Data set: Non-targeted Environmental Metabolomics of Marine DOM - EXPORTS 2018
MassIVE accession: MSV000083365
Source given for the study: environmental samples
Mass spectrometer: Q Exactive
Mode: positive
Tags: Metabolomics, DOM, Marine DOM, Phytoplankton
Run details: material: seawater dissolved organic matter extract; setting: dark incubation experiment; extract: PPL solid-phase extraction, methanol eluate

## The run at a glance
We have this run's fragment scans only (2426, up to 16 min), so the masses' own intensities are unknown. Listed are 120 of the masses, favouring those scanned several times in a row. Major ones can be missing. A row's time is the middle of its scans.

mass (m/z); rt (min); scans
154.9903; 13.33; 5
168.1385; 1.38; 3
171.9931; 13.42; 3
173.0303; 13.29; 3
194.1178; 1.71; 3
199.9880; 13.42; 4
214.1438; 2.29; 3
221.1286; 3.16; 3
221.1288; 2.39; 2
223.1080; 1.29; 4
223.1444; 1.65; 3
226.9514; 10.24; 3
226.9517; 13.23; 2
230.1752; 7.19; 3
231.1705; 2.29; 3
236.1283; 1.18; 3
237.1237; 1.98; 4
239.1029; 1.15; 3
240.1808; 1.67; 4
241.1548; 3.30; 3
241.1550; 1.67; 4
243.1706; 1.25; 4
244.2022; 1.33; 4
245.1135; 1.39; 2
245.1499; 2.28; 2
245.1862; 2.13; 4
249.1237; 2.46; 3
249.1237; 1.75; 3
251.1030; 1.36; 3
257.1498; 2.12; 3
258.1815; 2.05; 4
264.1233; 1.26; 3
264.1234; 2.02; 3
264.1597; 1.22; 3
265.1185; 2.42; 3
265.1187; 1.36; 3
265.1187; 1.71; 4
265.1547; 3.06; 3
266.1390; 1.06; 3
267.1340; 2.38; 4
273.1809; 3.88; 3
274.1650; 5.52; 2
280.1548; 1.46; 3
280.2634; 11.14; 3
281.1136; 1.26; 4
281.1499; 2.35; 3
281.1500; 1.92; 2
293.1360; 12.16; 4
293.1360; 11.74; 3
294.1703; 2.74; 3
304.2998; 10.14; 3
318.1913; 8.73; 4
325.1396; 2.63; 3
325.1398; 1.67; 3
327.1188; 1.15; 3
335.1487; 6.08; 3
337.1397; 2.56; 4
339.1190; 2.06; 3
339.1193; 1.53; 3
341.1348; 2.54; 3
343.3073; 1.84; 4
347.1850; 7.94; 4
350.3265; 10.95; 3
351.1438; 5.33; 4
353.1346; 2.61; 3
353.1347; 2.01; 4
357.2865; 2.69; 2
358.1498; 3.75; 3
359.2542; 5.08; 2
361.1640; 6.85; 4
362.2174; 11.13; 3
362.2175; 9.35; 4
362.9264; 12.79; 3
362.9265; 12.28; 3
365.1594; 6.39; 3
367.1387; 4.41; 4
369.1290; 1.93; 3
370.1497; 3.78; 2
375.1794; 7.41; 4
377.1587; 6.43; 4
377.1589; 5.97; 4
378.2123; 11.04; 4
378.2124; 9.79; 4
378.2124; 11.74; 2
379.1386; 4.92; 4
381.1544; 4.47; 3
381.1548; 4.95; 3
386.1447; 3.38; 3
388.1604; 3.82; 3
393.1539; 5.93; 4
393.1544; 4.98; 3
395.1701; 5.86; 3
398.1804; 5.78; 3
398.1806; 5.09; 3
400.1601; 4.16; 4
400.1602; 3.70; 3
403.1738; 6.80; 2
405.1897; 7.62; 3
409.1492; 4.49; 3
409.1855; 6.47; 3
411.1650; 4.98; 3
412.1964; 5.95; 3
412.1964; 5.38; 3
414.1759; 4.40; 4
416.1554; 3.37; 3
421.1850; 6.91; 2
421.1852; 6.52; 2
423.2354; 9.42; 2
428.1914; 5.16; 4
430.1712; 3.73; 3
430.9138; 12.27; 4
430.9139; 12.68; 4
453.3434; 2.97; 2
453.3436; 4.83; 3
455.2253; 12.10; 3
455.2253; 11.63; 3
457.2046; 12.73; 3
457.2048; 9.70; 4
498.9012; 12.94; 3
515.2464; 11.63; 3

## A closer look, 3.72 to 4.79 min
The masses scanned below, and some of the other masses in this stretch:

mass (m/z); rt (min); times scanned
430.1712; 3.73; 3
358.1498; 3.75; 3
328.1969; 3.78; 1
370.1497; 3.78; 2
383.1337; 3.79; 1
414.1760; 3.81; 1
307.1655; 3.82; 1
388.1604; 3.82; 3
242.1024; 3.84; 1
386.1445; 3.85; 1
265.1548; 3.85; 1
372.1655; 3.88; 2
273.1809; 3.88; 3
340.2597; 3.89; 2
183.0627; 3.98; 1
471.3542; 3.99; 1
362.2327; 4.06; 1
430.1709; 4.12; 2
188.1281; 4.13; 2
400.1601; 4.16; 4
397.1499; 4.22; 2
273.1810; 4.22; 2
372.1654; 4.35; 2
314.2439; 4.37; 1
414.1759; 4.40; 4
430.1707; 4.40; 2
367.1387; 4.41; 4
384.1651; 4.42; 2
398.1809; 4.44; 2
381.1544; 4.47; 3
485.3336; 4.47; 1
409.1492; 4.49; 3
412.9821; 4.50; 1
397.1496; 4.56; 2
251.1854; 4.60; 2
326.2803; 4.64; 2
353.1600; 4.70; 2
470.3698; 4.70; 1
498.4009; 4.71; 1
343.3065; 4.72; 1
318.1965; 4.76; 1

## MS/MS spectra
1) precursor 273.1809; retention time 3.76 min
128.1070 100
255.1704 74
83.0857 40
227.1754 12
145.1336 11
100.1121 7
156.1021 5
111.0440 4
Likely formula C13H24N2O4 ([M+H]+, ion C13H25N2O4+). Estimated probability 0.90.
Annotated peaks: 83.0857 C6H11+ (C7H14N2O4 lost) | 100.1121 C6H14N+ (C7H11NO4 lost) | 128.1070 C7H14NO+ (C6H11NO3 lost) | 145.1336 C7H17N2O+ (C6H8O3 lost) | 156.1021 C8H14NO2+ (C5H11NO2 lost) | 227.1754 C12H23N2O2+ (CH2O2 lost) | 255.1704 C13H23N2O3+ (H2O lost)

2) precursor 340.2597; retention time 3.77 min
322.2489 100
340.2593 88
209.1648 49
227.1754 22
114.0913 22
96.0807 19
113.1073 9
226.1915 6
The ion is C18H34N3O3+. Estimated probability 0.99. Likely class: Lactams.
Annotated peaks: 96.0807 C6H10N+ | 113.1073 C6H13N2+ | 114.0913 C6H12NO+ | 209.1648 C12H21N2O+ (C6H13NO2 lost) | 226.1915 C12H24N3O+ (C6H10O2 lost) | 227.1754 C12H23N2O2+ (C6H11NO lost) | 322.2489 C18H32N3O2+ (H2O lost) | 340.2593 precursor

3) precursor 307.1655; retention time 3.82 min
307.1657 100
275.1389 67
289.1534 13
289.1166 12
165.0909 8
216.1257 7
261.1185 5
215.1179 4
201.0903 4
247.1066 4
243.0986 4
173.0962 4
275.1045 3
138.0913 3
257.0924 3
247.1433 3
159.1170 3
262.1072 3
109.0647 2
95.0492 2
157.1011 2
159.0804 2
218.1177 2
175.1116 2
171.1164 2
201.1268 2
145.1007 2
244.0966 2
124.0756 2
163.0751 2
The ion is C16H23N2O4+. Estimated probability 0.91.
Annotated peaks: 138.0913 C8H12NO+ (C8H11NO3 lost) | 165.0909 C10H13O2+ (C6H10N2O2 lost) | 173.0962 C12H13O+ (C4H10N2O3 lost) | 201.0903 C13H13O2+ (C3H10N2O2 lost) | 215.1179 C13H15N2O+ (C3H8O3 lost) | 275.1389 C15H19N2O3+ (CH4O lost) | 307.1657 precursor

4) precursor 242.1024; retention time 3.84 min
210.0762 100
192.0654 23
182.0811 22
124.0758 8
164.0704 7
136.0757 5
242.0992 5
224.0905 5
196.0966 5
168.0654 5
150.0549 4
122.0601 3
Likely formula C11H15NO5 ([M+H]+, ion C11H16NO5+). Estimated probability 0.89.
Annotated peaks: 124.0758 C7H10NO+ (C4H6O4 lost) | 136.0757 C8H10NO+ (C3H6O4 lost) | 150.0549 C8H8NO2+ (C3H8O3 lost) | 164.0704 C9H10NO2+ (C2H6O3 lost) | 168.0654 C8H10NO3+ (C3H6O2 lost) | 182.0811 C9H12NO3+ (C2H4O2 lost) | 192.0654 C10H10NO3+ | 196.0966 C10H14NO3+ (CH2O2 lost) | 210.0762 C10H12NO4+ (CH4O lost)

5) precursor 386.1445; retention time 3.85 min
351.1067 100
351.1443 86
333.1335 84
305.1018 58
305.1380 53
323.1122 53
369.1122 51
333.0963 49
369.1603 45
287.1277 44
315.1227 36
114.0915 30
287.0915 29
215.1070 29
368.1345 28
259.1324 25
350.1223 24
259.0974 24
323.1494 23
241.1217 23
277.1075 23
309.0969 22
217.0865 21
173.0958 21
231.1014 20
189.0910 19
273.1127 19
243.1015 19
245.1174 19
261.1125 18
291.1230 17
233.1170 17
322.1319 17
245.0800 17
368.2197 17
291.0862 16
The ion is C17H24NO9+. Estimated probability 1.00.
Annotated peaks: 173.0958 C12H13O+ | 189.0910 C12H13O2+ (C5H11NO7 lost) | 215.1070 C14H15O2+ (C3H9NO7 lost) | 217.0865 C13H13O3+ (C4H11NO6 lost) | 231.1014 C14H15O3+ (C3H9NO6 lost) | 233.1170 C14H17O3+ (C3H7NO6 lost) | 241.1217 C16H17O2+ | 243.1015 C15H15O3+ | 245.0800 C14H13O4+ | 245.1174 C15H17O3+ (C2H7NO6 lost) | 259.0974 C15H15O4+ | 259.1324 C16H19O3+ (CH5NO6 lost) | 261.1125 C15H17O4+ (C2H7NO5 lost) | 273.1127 C16H17O4+ | 277.1075 C15H17O5+ (C2H7NO4 lost) | 287.0915 C16H15O5+ | 291.0862 C15H15O6+ | 291.1230 C16H19O5+ (CH5NO4 lost) | 305.1018 C16H17O6+ | 309.0969 C15H17O7+ (C2H7NO2 lost) | 323.1122 C16H19O7+ (CH5NO2 lost) | 333.0963 C17H17O7+ (2 H2O + NH3 lost) | 351.1067 C17H19O8+ (H2O + NH3 lost) | 368.1345 C17H22NO8+ (H2O lost)

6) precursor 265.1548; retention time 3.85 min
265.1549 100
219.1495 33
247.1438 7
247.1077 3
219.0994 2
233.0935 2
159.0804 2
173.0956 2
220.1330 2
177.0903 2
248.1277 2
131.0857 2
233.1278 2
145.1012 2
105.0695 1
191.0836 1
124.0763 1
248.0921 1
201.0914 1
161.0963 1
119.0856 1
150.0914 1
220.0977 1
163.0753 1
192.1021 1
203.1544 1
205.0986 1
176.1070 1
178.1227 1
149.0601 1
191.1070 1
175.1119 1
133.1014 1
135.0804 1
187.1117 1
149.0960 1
The ion is C14H21N2O3+. Estimated probability 0.99.
Annotated peaks: 105.0695 C8H9+ (C6H12N2O3 lost) | 124.0763 C7H10NO+ (C7H11NO2 lost) | 131.0857 C10H11+ (C4H10N2O3 lost) | 145.1012 C11H13+ (C3H8N2O3 lost) | 159.0804 C11H11O+ (C3H10N2O2 lost) | 161.0963 C11H13O+ (C3H8N2O2 lost) | 173.0956 C12H13O+ (C2H8N2O2 lost) | 177.0903 C11H13O2+ (C3H8N2O lost) | 201.0914 C13H13O2+ | 219.1495 C13H19N2O+ (CH2O2 lost) | 220.1330 C13H18NO2+ (CH3NO lost) | 233.1278 C13H17N2O2+ (CH4O lost) | 247.1438 C14H19N2O2+ (H2O lost) | 248.1277 C14H18NO3+ (NH3 lost) | 265.1549 precursor

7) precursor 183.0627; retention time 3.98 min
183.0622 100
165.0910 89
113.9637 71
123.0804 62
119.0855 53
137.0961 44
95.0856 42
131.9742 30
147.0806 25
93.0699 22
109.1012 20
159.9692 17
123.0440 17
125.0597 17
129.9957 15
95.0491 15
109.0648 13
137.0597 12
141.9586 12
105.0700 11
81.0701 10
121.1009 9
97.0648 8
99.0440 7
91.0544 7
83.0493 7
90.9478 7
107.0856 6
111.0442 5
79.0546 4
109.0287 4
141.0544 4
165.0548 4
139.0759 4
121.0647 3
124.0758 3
Low-mass fragments fit 111.0442 C6H7O2+, 99.0440 C5H7O2+, 97.0648 C6H9O+, 83.0493 C5H7O+, 81.0701 C6H9+.

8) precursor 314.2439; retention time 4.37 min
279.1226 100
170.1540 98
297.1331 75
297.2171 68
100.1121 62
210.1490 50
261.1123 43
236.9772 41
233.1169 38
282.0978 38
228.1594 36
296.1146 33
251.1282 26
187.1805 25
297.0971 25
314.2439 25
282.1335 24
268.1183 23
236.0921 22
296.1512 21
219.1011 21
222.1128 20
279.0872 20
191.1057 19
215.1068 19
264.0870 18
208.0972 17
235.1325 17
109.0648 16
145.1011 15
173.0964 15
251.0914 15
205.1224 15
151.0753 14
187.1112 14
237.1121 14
Losses from the precursor: NH3 to 297.2171. Low-mass fragments fit 170.1540 C10H20NO+, 109.0648 C7H9O+, 100.1121 C6H14N+.

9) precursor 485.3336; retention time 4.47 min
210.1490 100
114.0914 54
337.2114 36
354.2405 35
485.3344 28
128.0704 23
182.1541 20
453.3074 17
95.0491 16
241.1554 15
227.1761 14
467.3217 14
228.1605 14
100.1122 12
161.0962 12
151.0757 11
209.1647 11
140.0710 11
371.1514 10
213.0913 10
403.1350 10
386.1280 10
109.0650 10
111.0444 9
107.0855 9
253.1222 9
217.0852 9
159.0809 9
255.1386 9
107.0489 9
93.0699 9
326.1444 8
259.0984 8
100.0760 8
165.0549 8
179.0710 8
Likely formula C24H44N4O6 ([M+H]+, ion C24H45N4O6+). This scan alone may not settle the call. Estimated probability 0.90.
Annotated peaks: 93.0699 C7H9+ | 95.0491 C6H7O+ | 100.0760 C5H10NO+ | 100.1122 C6H14N+ | 107.0489 C7H7O+ | 107.0855 C8H11+ | 109.0650 C7H9O+ | 111.0444 C6H7O2+ | 114.0914 C6H12NO+ | 128.0704 C6H10NO2+ | 140.0710 C7H10NO2+ | 151.0757 C9H11O2+ | 159.0809 C11H11O+ | 161.0962 C11H13O+ | 165.0549 C9H9O3+ | 179.0710 C10H11O3+ | 182.1541 C11H20NO+ | 209.1647 C12H21N2O+ | 210.1490 C12H20NO2+ | 213.0913 C14H13O2+ | 217.0852 C13H13O3+ | 227.1761 C12H23N2O2+ | 241.1554 C12H21N2O3+ | 253.1222 C17H17O2+ | 255.1386 C17H19O2+ | 337.2114 C18H29N2O4+ (C6H16N2O2 lost) | 453.3074 C23H41N4O5+ (CH4O lost) | 467.3217 C24H43N4O5+ (H2O lost) | 485.3344 precursor

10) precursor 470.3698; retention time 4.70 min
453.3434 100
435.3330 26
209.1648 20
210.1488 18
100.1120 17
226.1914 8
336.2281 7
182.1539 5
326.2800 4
Tentatively O=C1CCCCC(=O)NCCCCCCNC(=O)CCCCC(=O)NCCCCCCN1 (C24H44N4O4, [M+NH4]+). Estimated probability 0.68. Likely class: Lactams.
Annotated peaks: 100.1120 C6H14N+ | 182.1539 C11H20NO+ | 209.1648 C12H21N2O+ | 210.1488 C12H20NO2+ | 226.1914 C12H24N3O+ | 326.2800 C18H36N3O2+ (C6H12N2O2 lost) | 435.3330 C24H43N4O3+ (H2O + NH3 lost) | 453.3434 C24H45N4O4+ (NH3 lost)
Candidates for C24H44N4O4 [M+NH4]+, with the chance of each: O=C1CCCCC(=O)NCCCCCCNC(=O)CCCCC(=O)NCCCCCCN1, p=68% | none of these, p=32%

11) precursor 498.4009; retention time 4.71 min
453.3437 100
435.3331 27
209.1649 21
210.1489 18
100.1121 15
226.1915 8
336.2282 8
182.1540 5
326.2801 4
Best ion formula, uncertain: C25H56NO8+. This spectrum alone may not be enough to confirm it. Estimated probability 0.59.
Annotated peaks: 182.1540 C11H20NO+ | 210.1489 C12H20NO2+ | 435.3331 C23H47O7+ | 453.3437 C23H49O8+ (C2H7N lost)
Candidates for C25H52O8 [M+NH4]+, with the chance of each: CCCCCCCCCCCOCCOCCOCCOCCOCCOCCOCCO, p=35% | none of these, p=65%

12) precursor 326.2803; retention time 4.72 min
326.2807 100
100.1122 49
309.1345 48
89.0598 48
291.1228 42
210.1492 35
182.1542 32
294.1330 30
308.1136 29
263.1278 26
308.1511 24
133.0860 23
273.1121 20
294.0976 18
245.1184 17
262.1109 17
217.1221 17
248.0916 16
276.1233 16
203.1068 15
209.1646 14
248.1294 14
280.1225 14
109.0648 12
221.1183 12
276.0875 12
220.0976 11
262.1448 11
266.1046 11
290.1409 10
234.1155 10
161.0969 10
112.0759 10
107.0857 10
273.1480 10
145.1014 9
The ion is C18H36N3O2+. This scan alone may not settle the call.

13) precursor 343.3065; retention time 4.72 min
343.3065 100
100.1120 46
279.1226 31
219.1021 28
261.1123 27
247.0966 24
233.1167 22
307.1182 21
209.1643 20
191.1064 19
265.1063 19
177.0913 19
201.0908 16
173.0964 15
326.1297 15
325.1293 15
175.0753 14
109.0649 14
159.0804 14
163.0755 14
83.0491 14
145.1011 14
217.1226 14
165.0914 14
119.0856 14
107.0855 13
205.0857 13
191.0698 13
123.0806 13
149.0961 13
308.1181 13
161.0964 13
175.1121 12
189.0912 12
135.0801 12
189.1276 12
Best ion formula, uncertain: C18H39N4O2+. Another ion of the same compound would help confirm this.

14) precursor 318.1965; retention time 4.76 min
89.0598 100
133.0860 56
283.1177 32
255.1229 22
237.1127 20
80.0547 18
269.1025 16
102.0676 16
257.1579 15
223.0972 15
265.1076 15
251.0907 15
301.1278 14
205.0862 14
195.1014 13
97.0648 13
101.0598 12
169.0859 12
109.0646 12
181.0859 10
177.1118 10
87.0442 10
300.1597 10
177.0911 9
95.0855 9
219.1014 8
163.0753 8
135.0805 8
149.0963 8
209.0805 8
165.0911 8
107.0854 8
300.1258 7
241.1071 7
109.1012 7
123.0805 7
Low-mass fragments fit 109.1012 C8H13+, 109.0646 C7H9O+, 107.0854 C8H11+, 101.0598 C5H9O2+, 97.0648 C6H9O+, 95.0855 C7H11+, 89.0598 C4H9O2+, 87.0442 C4H7O2+. Commonly read as 89.0598 (polyethylene glycol unit), though other structures fit.

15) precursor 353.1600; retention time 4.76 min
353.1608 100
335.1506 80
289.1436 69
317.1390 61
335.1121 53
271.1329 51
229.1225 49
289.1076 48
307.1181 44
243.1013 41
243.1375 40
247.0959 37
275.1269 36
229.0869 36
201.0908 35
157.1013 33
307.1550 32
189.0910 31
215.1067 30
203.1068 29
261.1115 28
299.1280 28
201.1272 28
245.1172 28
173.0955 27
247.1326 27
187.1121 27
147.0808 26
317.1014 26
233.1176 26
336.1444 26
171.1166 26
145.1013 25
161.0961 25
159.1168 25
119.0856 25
Likely formula C18H24O7 ([M+H]+, ion C18H25O7+). Estimated probability 0.85.
Annotated peaks: 119.0856 C9H11+ | 145.1013 C11H13+ | 147.0808 C10H11O+ | 157.1013 C12H13+ (C6H12O7 lost) | 159.1168 C12H15+ (C6H10O7 lost) | 161.0961 C11H13O+ (C7H12O6 lost) | 171.1166 C13H15+ (C5H10O7 lost) | 173.0955 C12H13O+ (C6H12O6 lost) | 187.1121 C13H15O+ (C5H10O6 lost) | 189.0910 C12H13O2+ (C6H12O5 lost) | 201.0908 C13H13O2+ (C5H12O5 lost) | 201.1272 C14H17O+ (C4H8O6 lost) | 203.1068 C13H15O2+ (C5H10O5 lost) | 215.1067 C14H15O2+ (C4H10O5 lost) | 229.1225 C15H17O2+ (C3H8O5 lost) | 233.1176 C14H17O3+ (C4H8O4 lost) | 243.1013 C15H15O3+ | 243.1375 C16H19O2+ (C2H6O5 lost) | 245.1172 C15H17O3+ (C3H8O4 lost) | 247.0959 C14H15O4+ (C4H10O3 lost) | 247.1326 C15H19O3+ (C3H6O4 lost) | 261.1115 C15H17O4+ (C3H8O3 lost) | 271.1329 C17H19O3+ | 275.1269 C16H19O4+ (C2H6O3 lost) | 289.1076 C16H17O5+ | 289.1436 C17H21O4+ (CH2O2 + H2O lost) | 299.1280 C18H19O4+ (3 H2O lost) | 307.1181 C16H19O6+ (C2H6O lost) | 307.1550 C17H23O5+ (CH2O2 lost) | 317.1390 C18H21O5+ (2 H2O lost) | 353.1608 precursor
Candidates for C18H24O7 [M+H]+, with the chance of each: CC1C(=O)OC2CC34C5CC(C(C)(C)C)C3C(O)OC4(C(=O)O5)C21O, p=8% | CC(O)C1OC(=O)CC2C1CC1OC(=O)C3(C)C(O)C4OC4C2(C)C13 (in silico), p=5% | C=C(C)C1C2OC(=O)C1C1(O)C3OC3C3(CCC(C)(O)O3)C1(C)C2O, p=4% | none of these, p=83%

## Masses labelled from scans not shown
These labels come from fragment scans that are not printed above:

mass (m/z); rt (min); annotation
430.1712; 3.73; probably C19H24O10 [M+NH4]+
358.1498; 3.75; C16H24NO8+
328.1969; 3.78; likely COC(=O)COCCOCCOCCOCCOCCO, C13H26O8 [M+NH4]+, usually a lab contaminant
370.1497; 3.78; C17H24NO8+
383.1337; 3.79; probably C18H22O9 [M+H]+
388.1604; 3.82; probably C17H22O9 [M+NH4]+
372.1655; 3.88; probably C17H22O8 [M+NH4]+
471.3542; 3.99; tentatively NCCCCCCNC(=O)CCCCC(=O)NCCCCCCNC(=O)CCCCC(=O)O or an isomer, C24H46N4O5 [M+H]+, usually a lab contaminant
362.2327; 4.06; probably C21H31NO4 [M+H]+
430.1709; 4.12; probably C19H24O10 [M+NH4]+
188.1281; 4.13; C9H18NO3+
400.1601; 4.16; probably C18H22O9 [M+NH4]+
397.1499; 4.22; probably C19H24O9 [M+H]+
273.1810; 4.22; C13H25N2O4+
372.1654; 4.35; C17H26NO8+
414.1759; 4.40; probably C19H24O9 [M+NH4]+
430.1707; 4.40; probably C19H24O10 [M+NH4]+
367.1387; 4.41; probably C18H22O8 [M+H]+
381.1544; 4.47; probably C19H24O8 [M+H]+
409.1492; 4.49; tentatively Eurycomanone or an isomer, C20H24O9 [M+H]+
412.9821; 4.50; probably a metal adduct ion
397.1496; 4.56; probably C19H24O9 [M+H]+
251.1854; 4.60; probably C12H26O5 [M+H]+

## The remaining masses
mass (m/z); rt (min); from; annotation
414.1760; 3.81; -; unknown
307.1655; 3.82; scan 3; C16H23N2O4+
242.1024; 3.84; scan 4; probably C11H15NO5 [M+H]+
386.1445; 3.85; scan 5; C17H24NO9+
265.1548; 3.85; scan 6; C14H21N2O3+
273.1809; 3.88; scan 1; probably C13H24N2O4 [M+H]+
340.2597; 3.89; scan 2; C18H34N3O3+
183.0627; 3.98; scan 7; unknown
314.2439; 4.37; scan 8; unknown
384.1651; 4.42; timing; probably [M+NH4]+ of the molecule that gives 367.1387 (C18H22O8)
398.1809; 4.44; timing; probably [M+NH4]+ of the molecule that gives 381.1544 (C19H24O8)
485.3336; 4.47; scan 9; probably C24H44N4O6 [M+H]+
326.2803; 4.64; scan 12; probably C18H36N3O2+
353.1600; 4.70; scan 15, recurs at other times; probably C18H24O7 [M+H]+ (perhaps background, or a peak's tail)
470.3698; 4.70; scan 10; tentatively O=C1CCCCC(=O)NCCCCCCNC(=O)CCCCC(=O)NCCCCCCN1, C24H44N4O4 [M+NH4]+, usually a lab contaminant
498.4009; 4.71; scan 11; tentatively C25H56NO8+
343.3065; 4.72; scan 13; tentatively C18H39N4O2+
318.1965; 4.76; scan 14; unknown

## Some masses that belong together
- At 4.41 min, 2 masses probably come from one molecule, C18H22O8: 367.1387 [M+H]+ and 384.1651 [M+NH4]+.
- At 4.47 min, 2 masses probably come from one molecule, C19H24O8: 381.1544 [M+H]+ and 398.1809 [M+NH4]+.